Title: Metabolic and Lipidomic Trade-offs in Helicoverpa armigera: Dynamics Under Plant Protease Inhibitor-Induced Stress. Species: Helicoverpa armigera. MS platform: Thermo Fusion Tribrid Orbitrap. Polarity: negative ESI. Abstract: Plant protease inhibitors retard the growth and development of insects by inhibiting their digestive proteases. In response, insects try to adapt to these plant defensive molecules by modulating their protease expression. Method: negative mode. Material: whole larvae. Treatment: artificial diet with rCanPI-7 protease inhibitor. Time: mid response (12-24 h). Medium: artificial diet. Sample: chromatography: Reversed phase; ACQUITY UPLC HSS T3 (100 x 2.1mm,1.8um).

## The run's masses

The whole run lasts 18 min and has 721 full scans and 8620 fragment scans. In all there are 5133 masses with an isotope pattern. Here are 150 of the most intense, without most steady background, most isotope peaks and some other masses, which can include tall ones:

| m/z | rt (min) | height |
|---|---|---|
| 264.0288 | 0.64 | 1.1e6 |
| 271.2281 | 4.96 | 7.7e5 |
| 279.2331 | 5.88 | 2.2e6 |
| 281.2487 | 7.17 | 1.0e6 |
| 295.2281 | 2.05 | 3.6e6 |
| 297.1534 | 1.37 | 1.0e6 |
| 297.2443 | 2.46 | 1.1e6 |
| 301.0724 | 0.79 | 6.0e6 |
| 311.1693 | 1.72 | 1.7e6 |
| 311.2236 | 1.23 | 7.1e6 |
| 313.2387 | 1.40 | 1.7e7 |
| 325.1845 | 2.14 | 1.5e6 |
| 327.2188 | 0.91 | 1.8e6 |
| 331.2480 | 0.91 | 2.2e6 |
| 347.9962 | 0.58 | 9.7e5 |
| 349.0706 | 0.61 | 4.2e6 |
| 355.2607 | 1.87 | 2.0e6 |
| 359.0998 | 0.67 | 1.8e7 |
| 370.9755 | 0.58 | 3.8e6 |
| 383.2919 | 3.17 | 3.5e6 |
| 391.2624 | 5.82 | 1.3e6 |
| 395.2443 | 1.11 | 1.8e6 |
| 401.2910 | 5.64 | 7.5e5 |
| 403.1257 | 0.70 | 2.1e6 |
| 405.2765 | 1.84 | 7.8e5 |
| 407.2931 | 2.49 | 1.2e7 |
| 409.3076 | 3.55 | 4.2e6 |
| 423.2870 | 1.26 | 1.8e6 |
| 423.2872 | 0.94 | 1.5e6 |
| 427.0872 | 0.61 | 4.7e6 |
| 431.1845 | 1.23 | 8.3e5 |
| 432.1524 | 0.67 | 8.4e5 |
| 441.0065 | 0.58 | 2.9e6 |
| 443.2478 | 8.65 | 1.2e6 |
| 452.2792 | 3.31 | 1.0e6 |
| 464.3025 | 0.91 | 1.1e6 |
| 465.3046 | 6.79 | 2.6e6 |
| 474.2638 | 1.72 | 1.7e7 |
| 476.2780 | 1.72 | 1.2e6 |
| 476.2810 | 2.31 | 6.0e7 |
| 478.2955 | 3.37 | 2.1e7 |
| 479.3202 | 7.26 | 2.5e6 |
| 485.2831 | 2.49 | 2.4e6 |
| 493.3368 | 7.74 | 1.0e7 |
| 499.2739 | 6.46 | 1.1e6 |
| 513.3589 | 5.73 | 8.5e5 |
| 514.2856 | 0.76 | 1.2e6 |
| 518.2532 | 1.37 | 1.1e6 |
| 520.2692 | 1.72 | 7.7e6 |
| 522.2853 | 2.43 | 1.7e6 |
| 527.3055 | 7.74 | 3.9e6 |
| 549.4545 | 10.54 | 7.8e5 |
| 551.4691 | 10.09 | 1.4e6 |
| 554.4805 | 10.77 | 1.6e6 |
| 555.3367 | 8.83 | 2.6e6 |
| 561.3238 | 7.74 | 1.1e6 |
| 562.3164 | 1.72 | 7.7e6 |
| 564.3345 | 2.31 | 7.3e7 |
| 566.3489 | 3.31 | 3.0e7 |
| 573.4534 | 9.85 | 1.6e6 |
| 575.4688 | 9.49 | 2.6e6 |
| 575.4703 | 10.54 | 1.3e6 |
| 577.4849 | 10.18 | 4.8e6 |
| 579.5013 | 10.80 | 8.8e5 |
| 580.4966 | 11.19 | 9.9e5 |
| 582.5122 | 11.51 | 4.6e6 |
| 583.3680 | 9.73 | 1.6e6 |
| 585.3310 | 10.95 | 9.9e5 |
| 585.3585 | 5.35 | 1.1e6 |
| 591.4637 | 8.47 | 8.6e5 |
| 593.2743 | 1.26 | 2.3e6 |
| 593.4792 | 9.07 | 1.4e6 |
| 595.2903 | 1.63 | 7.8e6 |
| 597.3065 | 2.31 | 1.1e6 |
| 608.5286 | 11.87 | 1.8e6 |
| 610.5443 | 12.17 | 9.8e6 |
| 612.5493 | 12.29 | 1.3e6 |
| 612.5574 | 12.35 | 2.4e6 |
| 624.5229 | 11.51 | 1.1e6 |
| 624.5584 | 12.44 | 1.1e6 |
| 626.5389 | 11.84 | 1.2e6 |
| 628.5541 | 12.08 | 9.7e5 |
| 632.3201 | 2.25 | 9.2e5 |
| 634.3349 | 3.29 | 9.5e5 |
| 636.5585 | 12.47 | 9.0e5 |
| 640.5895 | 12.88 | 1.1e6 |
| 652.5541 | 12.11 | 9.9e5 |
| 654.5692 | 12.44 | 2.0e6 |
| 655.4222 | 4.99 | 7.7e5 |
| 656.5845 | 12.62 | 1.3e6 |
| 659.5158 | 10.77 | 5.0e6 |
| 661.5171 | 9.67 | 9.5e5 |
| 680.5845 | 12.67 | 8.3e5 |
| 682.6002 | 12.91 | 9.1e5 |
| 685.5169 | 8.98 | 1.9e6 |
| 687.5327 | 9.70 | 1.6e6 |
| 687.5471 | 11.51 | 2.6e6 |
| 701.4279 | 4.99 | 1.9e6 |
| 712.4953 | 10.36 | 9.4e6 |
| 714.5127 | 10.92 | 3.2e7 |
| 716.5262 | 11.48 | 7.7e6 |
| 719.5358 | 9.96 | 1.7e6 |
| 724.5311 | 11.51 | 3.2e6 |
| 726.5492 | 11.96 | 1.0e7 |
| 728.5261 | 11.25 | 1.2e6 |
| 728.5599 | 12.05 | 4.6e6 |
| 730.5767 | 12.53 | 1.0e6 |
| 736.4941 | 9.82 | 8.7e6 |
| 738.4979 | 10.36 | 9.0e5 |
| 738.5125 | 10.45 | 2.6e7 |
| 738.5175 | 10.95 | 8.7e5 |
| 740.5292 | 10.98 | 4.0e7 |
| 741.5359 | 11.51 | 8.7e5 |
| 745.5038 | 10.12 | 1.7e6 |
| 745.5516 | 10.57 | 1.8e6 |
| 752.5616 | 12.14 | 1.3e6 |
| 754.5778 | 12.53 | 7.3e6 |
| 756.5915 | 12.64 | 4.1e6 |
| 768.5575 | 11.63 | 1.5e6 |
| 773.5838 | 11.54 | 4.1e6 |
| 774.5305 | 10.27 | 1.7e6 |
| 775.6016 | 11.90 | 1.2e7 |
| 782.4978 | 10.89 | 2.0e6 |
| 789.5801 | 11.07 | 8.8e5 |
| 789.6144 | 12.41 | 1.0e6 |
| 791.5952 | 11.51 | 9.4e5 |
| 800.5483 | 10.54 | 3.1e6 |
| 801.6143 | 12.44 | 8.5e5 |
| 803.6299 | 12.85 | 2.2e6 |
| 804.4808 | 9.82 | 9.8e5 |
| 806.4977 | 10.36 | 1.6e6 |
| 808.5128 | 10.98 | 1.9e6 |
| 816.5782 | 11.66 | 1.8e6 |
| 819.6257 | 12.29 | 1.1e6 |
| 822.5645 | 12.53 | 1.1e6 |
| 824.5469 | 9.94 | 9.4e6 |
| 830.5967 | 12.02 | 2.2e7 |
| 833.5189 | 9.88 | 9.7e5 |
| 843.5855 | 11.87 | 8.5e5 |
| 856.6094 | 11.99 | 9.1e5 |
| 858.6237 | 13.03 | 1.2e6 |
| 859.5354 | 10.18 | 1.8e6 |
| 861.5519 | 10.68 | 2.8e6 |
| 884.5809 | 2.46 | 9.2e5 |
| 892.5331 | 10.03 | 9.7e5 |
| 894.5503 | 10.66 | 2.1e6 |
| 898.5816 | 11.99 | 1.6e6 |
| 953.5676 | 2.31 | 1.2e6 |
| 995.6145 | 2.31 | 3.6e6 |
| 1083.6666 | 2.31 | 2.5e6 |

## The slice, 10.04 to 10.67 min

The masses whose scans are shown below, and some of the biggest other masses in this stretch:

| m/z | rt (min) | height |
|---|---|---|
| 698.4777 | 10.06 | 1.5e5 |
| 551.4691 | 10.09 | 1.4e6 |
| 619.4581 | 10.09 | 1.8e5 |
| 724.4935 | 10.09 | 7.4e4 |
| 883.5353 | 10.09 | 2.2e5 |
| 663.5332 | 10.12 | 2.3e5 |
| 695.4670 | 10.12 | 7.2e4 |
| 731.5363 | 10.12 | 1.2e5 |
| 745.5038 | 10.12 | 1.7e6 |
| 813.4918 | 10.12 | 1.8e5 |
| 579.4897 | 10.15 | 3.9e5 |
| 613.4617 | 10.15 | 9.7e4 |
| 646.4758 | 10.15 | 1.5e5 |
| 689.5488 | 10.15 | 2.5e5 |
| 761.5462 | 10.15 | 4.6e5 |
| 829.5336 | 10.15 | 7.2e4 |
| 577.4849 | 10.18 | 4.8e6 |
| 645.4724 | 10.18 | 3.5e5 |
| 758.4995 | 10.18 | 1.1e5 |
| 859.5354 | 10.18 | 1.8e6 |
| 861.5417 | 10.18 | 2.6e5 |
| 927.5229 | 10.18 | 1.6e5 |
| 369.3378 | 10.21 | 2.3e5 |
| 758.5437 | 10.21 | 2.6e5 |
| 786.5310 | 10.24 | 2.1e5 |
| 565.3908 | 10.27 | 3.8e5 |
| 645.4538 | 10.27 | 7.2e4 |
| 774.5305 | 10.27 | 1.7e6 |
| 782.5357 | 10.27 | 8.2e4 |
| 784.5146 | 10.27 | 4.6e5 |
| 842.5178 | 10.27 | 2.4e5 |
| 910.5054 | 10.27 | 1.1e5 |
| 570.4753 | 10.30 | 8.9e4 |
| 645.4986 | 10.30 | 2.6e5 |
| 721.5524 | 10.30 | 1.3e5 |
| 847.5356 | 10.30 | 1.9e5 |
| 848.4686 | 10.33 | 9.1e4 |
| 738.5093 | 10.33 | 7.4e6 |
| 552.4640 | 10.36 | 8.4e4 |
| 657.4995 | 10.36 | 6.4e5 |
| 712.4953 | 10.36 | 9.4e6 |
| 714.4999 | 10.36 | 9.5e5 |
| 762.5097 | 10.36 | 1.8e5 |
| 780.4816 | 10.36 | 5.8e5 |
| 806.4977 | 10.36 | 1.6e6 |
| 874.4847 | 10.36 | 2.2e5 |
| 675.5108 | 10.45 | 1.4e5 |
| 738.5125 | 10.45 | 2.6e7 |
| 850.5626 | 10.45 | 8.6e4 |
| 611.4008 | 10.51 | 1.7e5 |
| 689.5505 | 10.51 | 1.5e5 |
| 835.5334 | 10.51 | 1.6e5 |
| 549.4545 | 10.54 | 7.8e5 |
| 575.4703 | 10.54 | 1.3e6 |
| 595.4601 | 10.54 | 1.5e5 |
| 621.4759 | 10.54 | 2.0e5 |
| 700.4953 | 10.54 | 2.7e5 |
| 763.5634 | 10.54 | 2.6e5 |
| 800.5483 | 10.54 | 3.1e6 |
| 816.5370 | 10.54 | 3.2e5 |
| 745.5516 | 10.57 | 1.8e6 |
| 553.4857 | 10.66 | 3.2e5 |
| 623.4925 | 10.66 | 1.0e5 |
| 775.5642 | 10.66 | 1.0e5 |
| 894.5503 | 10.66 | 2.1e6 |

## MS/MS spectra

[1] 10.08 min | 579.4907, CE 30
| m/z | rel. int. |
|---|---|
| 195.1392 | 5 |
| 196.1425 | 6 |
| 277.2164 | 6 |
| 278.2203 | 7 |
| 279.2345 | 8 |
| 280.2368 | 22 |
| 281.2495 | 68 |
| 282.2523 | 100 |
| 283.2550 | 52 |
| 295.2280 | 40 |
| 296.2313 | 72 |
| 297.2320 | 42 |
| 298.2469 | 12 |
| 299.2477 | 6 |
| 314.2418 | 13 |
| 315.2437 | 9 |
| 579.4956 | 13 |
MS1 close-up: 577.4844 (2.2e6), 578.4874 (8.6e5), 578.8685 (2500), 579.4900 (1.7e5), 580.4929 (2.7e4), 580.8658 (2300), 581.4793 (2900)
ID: Best ion formula, uncertain: C36H65O5-. The selected precursor is its M+2 isotope peak.

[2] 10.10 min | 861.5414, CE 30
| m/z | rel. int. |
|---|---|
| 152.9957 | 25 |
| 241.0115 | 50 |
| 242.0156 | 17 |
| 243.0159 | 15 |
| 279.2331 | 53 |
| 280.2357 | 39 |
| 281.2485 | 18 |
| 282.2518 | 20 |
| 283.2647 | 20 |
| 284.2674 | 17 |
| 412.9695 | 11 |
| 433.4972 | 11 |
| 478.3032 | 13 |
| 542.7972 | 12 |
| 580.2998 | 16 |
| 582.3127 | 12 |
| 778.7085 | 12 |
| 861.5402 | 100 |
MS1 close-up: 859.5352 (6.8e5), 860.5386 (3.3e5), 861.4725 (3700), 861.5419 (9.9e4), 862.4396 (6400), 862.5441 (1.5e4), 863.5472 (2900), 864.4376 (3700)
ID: Likely the lipid PI 36:3 (C45H81O13P, [M-H]-). The selected precursor is its M+2 isotope peak.

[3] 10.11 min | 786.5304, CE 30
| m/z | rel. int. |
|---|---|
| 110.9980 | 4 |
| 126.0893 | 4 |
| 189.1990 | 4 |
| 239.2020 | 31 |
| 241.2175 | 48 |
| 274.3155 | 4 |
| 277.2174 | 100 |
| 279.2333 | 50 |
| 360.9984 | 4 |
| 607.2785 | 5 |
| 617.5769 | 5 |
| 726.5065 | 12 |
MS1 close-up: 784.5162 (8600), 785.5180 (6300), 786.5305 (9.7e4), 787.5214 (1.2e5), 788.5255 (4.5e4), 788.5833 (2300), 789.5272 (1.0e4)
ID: phosphatidylcholine; PC 33:3; C41H76NO8P; [M+HCOO]-.
Annotated peaks:
726.5065: C40H73NO8P- loss of C2H4O2
279.2333: C18H31O2-
277.2174: C18H29O2-
241.2175: C15H29O2-
239.2020: C15H27O2-

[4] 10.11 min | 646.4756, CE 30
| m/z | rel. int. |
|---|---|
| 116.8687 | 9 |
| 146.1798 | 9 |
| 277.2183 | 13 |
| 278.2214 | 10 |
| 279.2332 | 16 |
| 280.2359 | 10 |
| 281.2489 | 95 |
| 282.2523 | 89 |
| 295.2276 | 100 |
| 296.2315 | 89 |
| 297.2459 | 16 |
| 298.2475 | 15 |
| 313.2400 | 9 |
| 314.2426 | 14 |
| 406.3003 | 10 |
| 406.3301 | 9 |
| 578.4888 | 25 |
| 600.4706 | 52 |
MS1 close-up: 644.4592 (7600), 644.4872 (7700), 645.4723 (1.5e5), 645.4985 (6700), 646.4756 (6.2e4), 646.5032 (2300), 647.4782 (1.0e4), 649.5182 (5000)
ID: Mass differences fit CH2O2 to 600.4706.

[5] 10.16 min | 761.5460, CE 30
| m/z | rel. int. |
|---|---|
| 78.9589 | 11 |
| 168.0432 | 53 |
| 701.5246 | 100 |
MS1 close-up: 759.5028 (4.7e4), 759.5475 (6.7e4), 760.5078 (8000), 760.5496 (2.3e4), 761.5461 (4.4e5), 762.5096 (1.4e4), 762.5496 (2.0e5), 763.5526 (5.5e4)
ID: C40H78N2O9P-; most likely C39H77N2O7P as [M+HCOO]-. No structure assigned. Class: Sphingolipids.
Annotated peaks:
701.5246: C38H74N2O7P- loss of C2H4O2
168.0432: C4H11NO4P-
78.9589: O3P-

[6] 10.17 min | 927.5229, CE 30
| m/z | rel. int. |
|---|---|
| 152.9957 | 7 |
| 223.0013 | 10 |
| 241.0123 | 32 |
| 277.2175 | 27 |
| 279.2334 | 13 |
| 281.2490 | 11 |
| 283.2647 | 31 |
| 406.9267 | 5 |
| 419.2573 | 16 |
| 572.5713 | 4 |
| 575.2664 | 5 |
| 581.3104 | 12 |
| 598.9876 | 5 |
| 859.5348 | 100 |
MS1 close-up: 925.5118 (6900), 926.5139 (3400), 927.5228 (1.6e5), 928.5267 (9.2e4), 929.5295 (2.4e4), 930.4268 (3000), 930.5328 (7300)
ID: Lipid PI 36:3 (C45H81O13P, [M-H+HCOONa]-); chains and positions are not fixed. Another ion of the same compound would help confirm this.
Annotated peaks:
581.3104: C27H50O11P-
406.9267: C9H5NaO15P-
283.2647: C18H35O2-
281.2490: C18H33O2-
279.2334: C18H31O2-
277.2175: C18H29O2-

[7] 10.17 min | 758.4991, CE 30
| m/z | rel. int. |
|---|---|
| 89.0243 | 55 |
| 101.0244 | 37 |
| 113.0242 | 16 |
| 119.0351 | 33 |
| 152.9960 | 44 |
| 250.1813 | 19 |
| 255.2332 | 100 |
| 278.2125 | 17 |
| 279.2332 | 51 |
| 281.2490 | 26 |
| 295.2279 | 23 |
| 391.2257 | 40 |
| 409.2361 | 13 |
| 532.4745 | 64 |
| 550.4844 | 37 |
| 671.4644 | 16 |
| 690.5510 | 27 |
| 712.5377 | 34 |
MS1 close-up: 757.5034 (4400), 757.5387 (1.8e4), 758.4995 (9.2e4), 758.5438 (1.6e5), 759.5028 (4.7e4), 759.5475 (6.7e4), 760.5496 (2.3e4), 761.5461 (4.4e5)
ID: The ion is C40H73NO10P-.
Annotated peaks:
671.4644: C37H68O8P- loss of C3H5NO2
550.4844: C34H64NO4-
532.4745: C34H62NO3-
409.2361: C19H38O7P-
391.2257: C19H36O6P-
295.2279: C18H31O3-
281.2490: C18H33O2-
279.2332: C18H31O2-
278.2125: C17H28NO2-
255.2332: C16H31O2-
250.1813: C15H24NO2-
152.9960: C3H6O5P-
119.0351: C4H7O4-
113.0242: C5H5O3-
101.0244: C4H5O3-
89.0243: C3H5O3-

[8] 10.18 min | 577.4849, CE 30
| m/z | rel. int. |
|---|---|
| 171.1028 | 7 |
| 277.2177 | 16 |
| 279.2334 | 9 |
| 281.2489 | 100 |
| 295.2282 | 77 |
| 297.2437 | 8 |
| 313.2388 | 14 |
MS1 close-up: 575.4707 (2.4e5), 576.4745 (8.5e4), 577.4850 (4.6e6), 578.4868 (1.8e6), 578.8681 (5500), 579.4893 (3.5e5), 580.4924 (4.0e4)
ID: The ion is C36H65O5-.
Annotated peaks:
313.2388: C18H33O4-
297.2437: C18H33O3-
295.2282: C18H31O3-
281.2489: C18H33O2-
279.2334: C18H31O2-
277.2177: C18H29O2-
171.1028: C9H15O3-

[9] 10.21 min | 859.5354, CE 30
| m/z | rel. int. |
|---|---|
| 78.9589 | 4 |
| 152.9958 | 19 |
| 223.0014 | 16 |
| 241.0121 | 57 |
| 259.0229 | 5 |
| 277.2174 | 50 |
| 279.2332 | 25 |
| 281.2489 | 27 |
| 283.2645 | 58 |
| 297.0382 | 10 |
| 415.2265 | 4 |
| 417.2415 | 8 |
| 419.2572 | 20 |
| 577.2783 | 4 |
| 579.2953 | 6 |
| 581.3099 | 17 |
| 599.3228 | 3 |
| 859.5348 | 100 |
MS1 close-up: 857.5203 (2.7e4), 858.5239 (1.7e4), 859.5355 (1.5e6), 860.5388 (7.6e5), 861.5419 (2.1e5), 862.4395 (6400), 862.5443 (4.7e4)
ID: Comes out with scan 6, and the two masses fit one molecule, C45H81O13P, as [M-H+HCOONa]- there and [M-H]- here. [M-H]- of PI 36:3, C45H81O13P (rule-based lipid annotation).
Annotated peaks:
859.5348: C45H80O13P- precursor
599.3228: C27H52O12P-
581.3099: C27H50O11P-
579.2953: C27H48O11P-
577.2783: C27H46O11P-
419.2572: C21H40O6P-
417.2415: C21H38O6P-
297.0382: C9H14O9P-
283.2645: C18H35O2-
281.2489: C18H33O2-
279.2332: C18H31O2-
277.2174: C18H29O2-
259.0229: C6H12O9P-
241.0121: C6H10O8P-
223.0014: C6H8O7P-
152.9958: C3H6O5P-
78.9589: O3P-

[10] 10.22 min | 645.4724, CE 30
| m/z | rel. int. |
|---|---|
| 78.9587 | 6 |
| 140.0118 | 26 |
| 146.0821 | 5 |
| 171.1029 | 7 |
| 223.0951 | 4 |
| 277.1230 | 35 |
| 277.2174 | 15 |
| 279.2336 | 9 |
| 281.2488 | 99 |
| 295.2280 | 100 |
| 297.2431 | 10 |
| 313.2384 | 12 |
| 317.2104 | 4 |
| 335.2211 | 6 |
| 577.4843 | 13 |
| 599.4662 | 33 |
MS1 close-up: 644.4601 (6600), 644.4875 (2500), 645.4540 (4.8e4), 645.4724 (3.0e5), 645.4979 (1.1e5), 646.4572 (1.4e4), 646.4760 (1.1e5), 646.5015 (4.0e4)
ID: Comes out with scan 8, and together they fit one molecule, C36H66O5, as [M-H]- there and [M-H+HCOONa]- here. The ion is then C37H66NaO7-.
Annotated peaks:
599.4662: C36H64NaO5- loss of CH2O2
335.2211: C18H32NaO4-
317.2104: C18H30NaO3-
313.2384: C18H33O4-
297.2431: C18H33O3-
295.2280: C18H31O3-
281.2488: C18H33O2-
279.2336: C18H31O2-
277.2174: C18H29O2-
223.0951: C10H16NaO4-
171.1029: C9H15O3-
140.0118: C6H4O4-•

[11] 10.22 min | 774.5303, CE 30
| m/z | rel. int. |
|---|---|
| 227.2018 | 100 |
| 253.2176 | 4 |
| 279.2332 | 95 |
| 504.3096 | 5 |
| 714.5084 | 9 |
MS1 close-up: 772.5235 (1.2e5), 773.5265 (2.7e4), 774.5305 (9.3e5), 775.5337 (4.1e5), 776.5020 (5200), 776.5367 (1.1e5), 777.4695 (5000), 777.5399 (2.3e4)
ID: PC 14:0_18:2, C40H76NO8P, [M+HCOO]-; phosphatidylcholine by its class-specific fragments.
Annotated peaks:
714.5084: C39H73NO8P- loss of C2H4O2
504.3096: C25H47NO7P-
279.2332: C18H31O2-
253.2176: C16H29O2-
227.2018: C14H27O2-

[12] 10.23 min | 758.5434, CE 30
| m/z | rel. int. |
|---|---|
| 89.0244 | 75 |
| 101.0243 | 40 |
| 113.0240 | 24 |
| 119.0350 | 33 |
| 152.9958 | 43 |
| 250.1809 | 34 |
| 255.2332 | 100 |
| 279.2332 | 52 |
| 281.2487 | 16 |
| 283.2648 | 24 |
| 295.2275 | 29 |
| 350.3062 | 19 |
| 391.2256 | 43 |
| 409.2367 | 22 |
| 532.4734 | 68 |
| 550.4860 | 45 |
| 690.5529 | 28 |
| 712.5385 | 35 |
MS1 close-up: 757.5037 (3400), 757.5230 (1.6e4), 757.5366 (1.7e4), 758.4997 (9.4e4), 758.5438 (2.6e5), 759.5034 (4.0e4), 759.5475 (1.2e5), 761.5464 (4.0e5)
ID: The ion is C41H76NO11-.
Annotated peaks:
712.5385: C40H74NO9- loss of CH2O2
550.4860: C34H64NO4-
532.4734: C34H62NO3-
350.3062: C22H40NO2-
295.2275: C18H31O3-
283.2648: C18H35O2-
281.2487: C18H33O2-
279.2332: C18H31O2-
255.2332: C16H31O2-
250.1809: C15H24NO2-
119.0350: C4H7O4-
113.0240: C5H5O3-
101.0243: C4H5O3-
89.0244: C3H5O3-

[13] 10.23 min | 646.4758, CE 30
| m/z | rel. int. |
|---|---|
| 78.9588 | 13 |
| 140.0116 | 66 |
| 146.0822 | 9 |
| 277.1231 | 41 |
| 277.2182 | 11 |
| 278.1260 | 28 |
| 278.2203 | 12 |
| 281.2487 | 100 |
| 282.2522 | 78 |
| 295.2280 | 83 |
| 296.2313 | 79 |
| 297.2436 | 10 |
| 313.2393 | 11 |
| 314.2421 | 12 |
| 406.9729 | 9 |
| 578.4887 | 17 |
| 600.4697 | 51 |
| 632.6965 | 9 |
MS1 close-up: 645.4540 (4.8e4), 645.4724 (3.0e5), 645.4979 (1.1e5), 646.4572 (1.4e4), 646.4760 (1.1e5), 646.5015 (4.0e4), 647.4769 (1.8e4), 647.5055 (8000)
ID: Mass differences fit CH2O2 to 600.4697.

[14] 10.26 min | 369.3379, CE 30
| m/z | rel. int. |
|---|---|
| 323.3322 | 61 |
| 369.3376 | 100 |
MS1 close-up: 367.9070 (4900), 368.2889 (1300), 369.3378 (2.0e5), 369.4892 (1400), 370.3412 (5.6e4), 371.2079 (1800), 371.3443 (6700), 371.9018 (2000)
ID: The ion is C23H45O3-. Class: Fatty Acyls.
Annotated peaks:
369.3376: C23H45O3- precursor
323.3322: C22H43O- loss of CH2O2

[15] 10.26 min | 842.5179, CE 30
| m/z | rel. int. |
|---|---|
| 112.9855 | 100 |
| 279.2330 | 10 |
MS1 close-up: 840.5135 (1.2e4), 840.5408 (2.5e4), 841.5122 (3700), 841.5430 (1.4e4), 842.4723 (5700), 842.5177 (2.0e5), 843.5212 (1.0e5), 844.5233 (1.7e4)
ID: Elutes with scan 11, and the two masses fit one molecule, C40H76NO8P, as [M+HCOO]- there and [M+HCOO+HCOONa]- here. The ion is then C42H78NNaO12P-.
Annotated peaks:
279.2330: C18H31O2-
112.9855: C2H2NaO4-

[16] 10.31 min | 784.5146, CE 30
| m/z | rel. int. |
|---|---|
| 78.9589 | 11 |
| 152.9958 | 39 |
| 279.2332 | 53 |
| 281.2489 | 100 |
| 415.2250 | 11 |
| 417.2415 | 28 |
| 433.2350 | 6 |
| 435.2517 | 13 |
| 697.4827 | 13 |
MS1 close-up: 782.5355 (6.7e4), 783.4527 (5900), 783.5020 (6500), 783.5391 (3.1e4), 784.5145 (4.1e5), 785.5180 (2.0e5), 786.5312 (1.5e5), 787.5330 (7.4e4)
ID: Lipid: PS 18:1_18:2 (C42H76NO10P, [M-H]-).
Annotated peaks:
697.4827: C39H70O8P- loss of C3H5NO2
435.2517: C21H40O7P-
433.2350: C21H38O7P-
417.2415: C21H38O6P-
415.2250: C21H36O6P-
281.2489: C18H33O2-
279.2332: C18H31O2-
152.9958: C3H6O5P-
78.9589: O3P-

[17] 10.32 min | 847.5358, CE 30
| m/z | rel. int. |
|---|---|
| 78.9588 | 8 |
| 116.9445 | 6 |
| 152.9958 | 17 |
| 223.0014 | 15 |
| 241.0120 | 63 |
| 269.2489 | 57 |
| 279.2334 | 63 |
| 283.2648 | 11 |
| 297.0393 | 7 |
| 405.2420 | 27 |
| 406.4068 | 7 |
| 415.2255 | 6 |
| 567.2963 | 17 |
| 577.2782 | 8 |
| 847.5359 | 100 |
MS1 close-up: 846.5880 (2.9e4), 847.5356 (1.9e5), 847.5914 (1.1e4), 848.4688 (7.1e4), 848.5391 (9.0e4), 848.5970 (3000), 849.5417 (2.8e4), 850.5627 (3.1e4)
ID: [M-H]- of PI 17:0_18:2, C44H81O13P (rule-based lipid annotation).
Annotated peaks:
847.5359: C44H80O13P- precursor
577.2782: C27H46O11P-
567.2963: C26H48O11P-
415.2255: C21H36O6P-
405.2420: C20H38O6P-
297.0393: C9H14O9P-
283.2648: C18H35O2-
279.2334: C18H31O2-
269.2489: C17H33O2-
241.0120: C6H10O8P-
223.0014: C6H8O7P-
152.9958: C3H6O5P-
78.9588: O3P-

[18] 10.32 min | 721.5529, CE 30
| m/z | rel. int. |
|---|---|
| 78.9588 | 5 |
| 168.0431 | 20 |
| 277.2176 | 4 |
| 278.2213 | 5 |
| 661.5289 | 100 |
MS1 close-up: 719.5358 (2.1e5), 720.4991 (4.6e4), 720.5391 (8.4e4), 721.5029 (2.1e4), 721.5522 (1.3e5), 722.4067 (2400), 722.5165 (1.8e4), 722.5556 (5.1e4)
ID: sphingomyelin; SM 32:0;O2; C37H77N2O6P; [M+HCOO]-.
Annotated peaks:
661.5289: C36H74N2O6P- loss of C2H4O2
277.2176: C18H29O2-
168.0431: C4H11NO4P-
78.9588: O3P-

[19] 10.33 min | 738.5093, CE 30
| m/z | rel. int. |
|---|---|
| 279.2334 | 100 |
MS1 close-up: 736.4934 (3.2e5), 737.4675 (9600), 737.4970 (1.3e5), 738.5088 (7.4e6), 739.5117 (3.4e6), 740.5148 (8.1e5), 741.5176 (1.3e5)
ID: C41H73NO8P-; most likely C41H74NO8P as [M-H]-. No structure assigned. Class: Glycerophospholipids.
Annotated peaks:
279.2334: C18H31O2-

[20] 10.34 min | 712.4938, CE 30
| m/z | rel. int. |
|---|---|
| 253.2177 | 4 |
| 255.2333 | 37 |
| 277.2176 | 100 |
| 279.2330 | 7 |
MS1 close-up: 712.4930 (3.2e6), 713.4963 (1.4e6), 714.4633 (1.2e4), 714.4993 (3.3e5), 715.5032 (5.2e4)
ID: Level 3: PE 16:0_18:3 | C39H72NO8P | [M-H]-.
Annotated peaks:
279.2330: C18H31O2-
277.2176: C18H29O2-
255.2333: C16H31O2-
253.2177: C16H29O2-

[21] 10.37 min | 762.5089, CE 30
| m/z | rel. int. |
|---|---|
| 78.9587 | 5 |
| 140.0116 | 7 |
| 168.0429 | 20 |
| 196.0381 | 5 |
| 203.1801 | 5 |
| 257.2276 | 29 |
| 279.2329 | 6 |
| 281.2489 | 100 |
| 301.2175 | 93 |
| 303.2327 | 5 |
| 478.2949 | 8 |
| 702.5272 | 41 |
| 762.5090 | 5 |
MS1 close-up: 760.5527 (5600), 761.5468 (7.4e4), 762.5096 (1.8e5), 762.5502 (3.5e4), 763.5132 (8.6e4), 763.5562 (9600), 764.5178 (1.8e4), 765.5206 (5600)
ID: Fragments are those of a phosphatidylethanolamine. Mass fits PE 18:1_20:5, C43H74NO8P, as [M-H]-.
Annotated peaks:
762.5090: C43H73NO8P- precursor
478.2949: C23H45NO7P-
303.2327: C20H31O2-
301.2175: C20H29O2-
281.2489: C18H33O2-
279.2329: C18H31O2-
257.2276: C19H29-
203.1801: C15H23-
196.0381: C5H11NO5P-
168.0429: C4H11NO4P-
140.0116: C2H7NO4P-
78.9587: O3P-

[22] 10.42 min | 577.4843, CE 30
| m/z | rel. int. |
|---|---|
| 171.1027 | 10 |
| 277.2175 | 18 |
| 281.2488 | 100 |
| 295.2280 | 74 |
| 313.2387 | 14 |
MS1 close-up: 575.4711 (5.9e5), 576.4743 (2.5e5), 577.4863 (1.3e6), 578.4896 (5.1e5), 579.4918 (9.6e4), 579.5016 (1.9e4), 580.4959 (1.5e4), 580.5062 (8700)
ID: The ion is C36H65O5-. Class: Fatty Acyls.
Annotated peaks:
313.2387: C18H33O4-
295.2280: C18H31O3-
281.2488: C18H33O2-
277.2175: C18H29O2-
171.1027: C9H15O3-

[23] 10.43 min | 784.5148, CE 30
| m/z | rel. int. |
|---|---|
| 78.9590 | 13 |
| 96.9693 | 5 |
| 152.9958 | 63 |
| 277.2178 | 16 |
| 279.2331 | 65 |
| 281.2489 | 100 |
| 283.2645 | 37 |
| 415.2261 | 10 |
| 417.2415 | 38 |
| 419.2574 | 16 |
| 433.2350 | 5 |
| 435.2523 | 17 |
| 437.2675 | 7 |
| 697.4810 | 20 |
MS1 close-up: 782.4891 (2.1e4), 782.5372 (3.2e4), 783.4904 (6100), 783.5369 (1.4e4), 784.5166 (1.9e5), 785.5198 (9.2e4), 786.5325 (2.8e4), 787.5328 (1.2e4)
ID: [M-H]- of PS 18:1_18:2, C42H76NO10P (rule-based lipid annotation). Double-bond positions are not determined.
Annotated peaks:
697.4810: C39H70O8P- loss of C3H5NO2
437.2675: C21H42O7P-
435.2523: C21H40O7P-
433.2350: C21H38O7P-
419.2574: C21H40O6P-
417.2415: C21H38O6P-
415.2261: C21H36O6P-
283.2645: C18H35O2-
281.2489: C18H33O2-
279.2331: C18H31O2-
277.2178: C18H29O2-
152.9958: C3H6O5P-
96.9693: H2O4P-
78.9590: O3P-

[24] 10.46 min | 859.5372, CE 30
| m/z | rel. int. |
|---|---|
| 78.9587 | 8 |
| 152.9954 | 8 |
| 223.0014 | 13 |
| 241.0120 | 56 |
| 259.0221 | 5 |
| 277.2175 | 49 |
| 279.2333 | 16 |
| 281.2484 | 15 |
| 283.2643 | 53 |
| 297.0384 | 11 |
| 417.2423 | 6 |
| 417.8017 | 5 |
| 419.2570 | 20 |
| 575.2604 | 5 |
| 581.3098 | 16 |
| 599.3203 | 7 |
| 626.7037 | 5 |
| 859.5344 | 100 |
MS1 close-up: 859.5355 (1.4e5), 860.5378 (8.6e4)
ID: This mass peaks at the same time as that of scan 6, and together they fit one molecule, C45H81O13P, as [M-H+HCOONa]- there and [M-H]- here. phosphatidylinositol; PI 18:0_18:3; C45H81O13P; [M-H]-.
Annotated peaks:
859.5344: C45H80O13P- precursor
599.3203: C27H52O12P-
581.3098: C27H50O11P-
419.2570: C21H40O6P-
297.0384: C9H14O9P-
283.2643: C18H35O2-
281.2484: C18H33O2-
279.2333: C18H31O2-
277.2175: C18H29O2-
259.0221: C6H12O9P-
241.0120: C6H10O8P-
223.0014: C6H8O7P-
152.9954: C3H6O5P-
78.9587: O3P-

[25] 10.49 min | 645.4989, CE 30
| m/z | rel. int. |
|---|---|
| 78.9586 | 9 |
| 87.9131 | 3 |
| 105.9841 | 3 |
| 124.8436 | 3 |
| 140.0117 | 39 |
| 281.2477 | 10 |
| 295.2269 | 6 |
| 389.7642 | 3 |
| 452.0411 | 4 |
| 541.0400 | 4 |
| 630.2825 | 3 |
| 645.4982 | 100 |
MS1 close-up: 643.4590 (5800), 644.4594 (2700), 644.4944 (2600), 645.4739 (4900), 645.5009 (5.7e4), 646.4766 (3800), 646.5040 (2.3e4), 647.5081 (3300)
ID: C35H70N2O6P-; most likely C35H71N2O6P as [M-H]-. No structure assigned. A better scan would help confirm this.
Annotated peaks:
645.4982: C35H70N2O6P- precursor
295.2269: C18H31O3-
281.2477: C18H33O2-
140.0117: C2H7NO4P-
78.9586: O3P-

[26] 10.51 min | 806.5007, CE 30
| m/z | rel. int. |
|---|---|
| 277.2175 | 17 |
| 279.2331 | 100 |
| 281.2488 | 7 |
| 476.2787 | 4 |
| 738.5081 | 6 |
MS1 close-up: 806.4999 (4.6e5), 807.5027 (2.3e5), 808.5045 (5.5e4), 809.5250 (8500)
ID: A weak lead: PE 36:4, C41H74NO8P, [M-H+HCOONa]-. Another ion of the same compound would help confirm this.
Annotated peaks:
476.2787: C23H43NO7P-
281.2488: C18H33O2-
279.2331: C18H31O2-
277.2175: C18H29O2-

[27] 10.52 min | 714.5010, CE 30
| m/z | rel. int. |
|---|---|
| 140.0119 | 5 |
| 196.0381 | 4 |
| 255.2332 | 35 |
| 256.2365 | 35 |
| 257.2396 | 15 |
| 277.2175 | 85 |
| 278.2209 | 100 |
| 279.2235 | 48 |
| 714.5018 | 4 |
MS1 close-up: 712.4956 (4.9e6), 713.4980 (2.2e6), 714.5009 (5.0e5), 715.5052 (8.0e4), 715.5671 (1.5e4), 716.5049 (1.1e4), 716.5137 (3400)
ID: Best ion formula, uncertain: C39H71NO8P-. The selected precursor is its M+2 isotope peak.

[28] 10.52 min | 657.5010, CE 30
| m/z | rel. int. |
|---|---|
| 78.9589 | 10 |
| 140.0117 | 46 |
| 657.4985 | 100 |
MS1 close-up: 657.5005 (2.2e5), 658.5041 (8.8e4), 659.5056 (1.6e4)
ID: Likely the lipid PE-Cer 34:2;O2 (C36H71N2O6P, [M-H]-). A better scan would help confirm this.
Annotated peaks:
657.4985: C36H70N2O6P- precursor
140.0117: C2H7NO4P-
78.9589: O3P-

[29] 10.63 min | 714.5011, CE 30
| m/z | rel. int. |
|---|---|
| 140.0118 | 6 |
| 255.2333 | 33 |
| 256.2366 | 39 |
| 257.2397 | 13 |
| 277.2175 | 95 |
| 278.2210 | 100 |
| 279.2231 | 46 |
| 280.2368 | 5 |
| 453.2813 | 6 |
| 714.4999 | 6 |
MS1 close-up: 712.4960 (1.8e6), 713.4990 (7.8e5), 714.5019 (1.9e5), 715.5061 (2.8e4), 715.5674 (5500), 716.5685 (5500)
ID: Best ion formula, uncertain: C39H71NO8P-. The selected precursor is its M+2 isotope peak.

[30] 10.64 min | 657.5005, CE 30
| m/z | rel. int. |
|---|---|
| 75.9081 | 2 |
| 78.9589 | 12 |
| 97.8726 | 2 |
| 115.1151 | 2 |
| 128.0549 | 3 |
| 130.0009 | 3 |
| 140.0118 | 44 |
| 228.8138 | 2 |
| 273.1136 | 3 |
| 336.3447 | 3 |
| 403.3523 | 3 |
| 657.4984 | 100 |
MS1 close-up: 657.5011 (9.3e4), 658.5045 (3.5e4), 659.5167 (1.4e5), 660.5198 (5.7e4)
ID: Likely the lipid PE-Cer 34:2;O2 (C36H71N2O6P, [M-H]-). A better scan would help confirm this.
Annotated peaks:
657.4984: C36H70N2O6P- precursor
140.0118: C2H7NO4P-
78.9589: O3P-

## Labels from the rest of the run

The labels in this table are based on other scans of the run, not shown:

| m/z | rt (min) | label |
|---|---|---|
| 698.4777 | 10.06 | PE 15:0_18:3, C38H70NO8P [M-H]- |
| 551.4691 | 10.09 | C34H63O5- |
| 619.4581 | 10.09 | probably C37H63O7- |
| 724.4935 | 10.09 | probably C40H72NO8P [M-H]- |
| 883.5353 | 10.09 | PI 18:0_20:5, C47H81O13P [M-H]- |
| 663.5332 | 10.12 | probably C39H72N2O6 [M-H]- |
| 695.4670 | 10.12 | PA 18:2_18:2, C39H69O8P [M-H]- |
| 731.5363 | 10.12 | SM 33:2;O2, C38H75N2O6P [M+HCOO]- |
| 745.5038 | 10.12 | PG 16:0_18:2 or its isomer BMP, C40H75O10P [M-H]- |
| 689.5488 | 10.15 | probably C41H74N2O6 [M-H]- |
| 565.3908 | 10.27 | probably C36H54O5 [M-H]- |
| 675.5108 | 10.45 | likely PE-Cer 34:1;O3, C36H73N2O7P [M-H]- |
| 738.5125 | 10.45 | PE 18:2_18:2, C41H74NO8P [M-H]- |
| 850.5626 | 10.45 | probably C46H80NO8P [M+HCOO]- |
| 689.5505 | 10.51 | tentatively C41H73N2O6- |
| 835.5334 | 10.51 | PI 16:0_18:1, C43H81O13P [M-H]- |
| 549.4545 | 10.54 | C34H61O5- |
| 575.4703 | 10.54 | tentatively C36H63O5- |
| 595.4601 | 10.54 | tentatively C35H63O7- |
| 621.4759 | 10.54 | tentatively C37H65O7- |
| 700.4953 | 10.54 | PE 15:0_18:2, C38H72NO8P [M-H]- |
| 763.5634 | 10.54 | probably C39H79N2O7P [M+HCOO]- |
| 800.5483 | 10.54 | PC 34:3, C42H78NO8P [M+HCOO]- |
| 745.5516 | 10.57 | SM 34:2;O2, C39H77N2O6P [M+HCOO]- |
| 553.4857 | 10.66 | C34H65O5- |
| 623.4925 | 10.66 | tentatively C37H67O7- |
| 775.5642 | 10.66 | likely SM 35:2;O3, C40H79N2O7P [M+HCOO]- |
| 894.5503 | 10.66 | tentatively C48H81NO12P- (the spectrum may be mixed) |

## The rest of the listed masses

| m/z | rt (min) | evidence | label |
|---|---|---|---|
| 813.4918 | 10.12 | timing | probably [M-H+HCOONa]- of the molecule that gives 745.5038 (PG 16:0_18:2 or its isomer BMP) |
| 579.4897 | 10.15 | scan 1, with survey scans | probably an isotope peak of 577.4849 |
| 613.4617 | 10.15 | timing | probably [M+Cl]- of the molecule that gives 577.4849 (C36H66O5) |
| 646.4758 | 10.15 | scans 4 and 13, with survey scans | probably an isotope peak of 645.4724 |
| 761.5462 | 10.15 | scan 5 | probably C39H77N2O7P [M+HCOO]- |
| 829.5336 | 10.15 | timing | probably [M+HCOO+HCOONa]- of the molecule that gives 761.5462 (C39H77N2O7P) |
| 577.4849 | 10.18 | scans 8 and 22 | C36H65O5-, which with 613.4617 and 645.4724 fits [M-H]- of C36H66O5 |
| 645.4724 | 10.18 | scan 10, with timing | probably [M-H+HCOONa]- of the molecule that gives 577.4849 (C36H66O5) |
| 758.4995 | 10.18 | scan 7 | C40H73NO10P- |
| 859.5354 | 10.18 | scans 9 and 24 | PI 36:3, C45H81O13P [M-H]- |
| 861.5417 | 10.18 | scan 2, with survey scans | probably an isotope peak of 859.5354 |
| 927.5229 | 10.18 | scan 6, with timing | probably [M-H+HCOONa]- of the molecule that gives 859.5354 (PI 36:3) |
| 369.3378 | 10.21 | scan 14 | C23H45O3- |
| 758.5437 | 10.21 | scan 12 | C41H76NO11- |
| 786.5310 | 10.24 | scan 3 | PC 33:3, C41H76NO8P [M+HCOO]- |
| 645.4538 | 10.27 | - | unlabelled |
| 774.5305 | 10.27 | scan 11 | PC 14:0_18:2, C40H76NO8P [M+HCOO]- |
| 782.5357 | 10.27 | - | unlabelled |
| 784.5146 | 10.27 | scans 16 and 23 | PS 18:1_18:2, C42H76NO10P [M-H]- |
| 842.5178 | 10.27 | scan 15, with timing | probably [M+HCOO+HCOONa]- of the molecule that gives 774.5305 (PC 14:0_18:2) |
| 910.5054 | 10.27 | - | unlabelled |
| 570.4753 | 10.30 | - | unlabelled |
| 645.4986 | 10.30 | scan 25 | probably C35H71N2O6P [M-H]- |
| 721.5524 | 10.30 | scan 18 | SM 32:0;O2, C37H77N2O6P [M+HCOO]- |
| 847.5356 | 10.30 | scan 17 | PI 17:0_18:2, C44H81O13P [M-H]- |
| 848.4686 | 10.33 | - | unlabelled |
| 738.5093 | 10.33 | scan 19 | probably C41H74NO8P [M-H]- |
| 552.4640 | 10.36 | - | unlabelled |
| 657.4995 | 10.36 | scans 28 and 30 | likely PE-Cer 34:2;O2, C36H71N2O6P [M-H]- |
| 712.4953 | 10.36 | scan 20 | PE 16:0_18:3, C39H72NO8P [M-H]- |
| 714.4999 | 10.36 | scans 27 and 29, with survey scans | probably an isotope peak of 712.4953 |
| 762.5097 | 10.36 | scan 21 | PE 18:1_20:5, C43H74NO8P [M-H]- |
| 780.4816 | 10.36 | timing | probably [M-H+HCOONa]- of the molecule that gives 712.4953 (PE 16:0_18:3) |
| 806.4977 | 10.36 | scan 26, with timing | probably [M-H+HCOONa]- of the molecule that gives 738.5125 (PE 18:2_18:2) |
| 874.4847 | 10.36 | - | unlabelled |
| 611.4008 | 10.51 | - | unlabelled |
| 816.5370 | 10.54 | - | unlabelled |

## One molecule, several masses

- At 10.12 min, 2 masses probably come from one molecule, PG 16:0_18:2 or its isomer BMP (C40H75O10P): 745.5038 [M-H]- and 813.4918 [M-H+HCOONa]-.
- At 10.15 min, 2 masses probably come from one molecule, C39H77N2O7P: 761.5462 [M+HCOO]- and 829.5336 [M+HCOO+HCOONa]-.
- At 10.18 min, 2 masses probably come from one molecule, PI 36:3 (C45H81O13P): 859.5354 [M-H]- and 927.5229 [M-H+HCOONa]-.
- At 10.18 min, 3 masses probably come from one molecule, C36H66O5: 577.4849 [M-H]-, 613.4617 [M+Cl]- and 645.4724 [M-H+HCOONa]-.
- At 10.27 min, 2 masses probably come from one molecule, PC 14:0_18:2 (C40H76NO8P): 774.5305 [M+HCOO]- and 842.5178 [M+HCOO+HCOONa]-.
- At 10.36 min, 2 masses probably come from one molecule, PE 16:0_18:3 (C39H72NO8P): 712.4953 [M-H]- and 780.4816 [M-H+HCOONa]-.
- At 10.45 min, 2 masses probably come from one molecule, PE 18:2_18:2 (C41H74NO8P): 738.5125 [M-H]- and 806.4977 [M-H+HCOONa]-.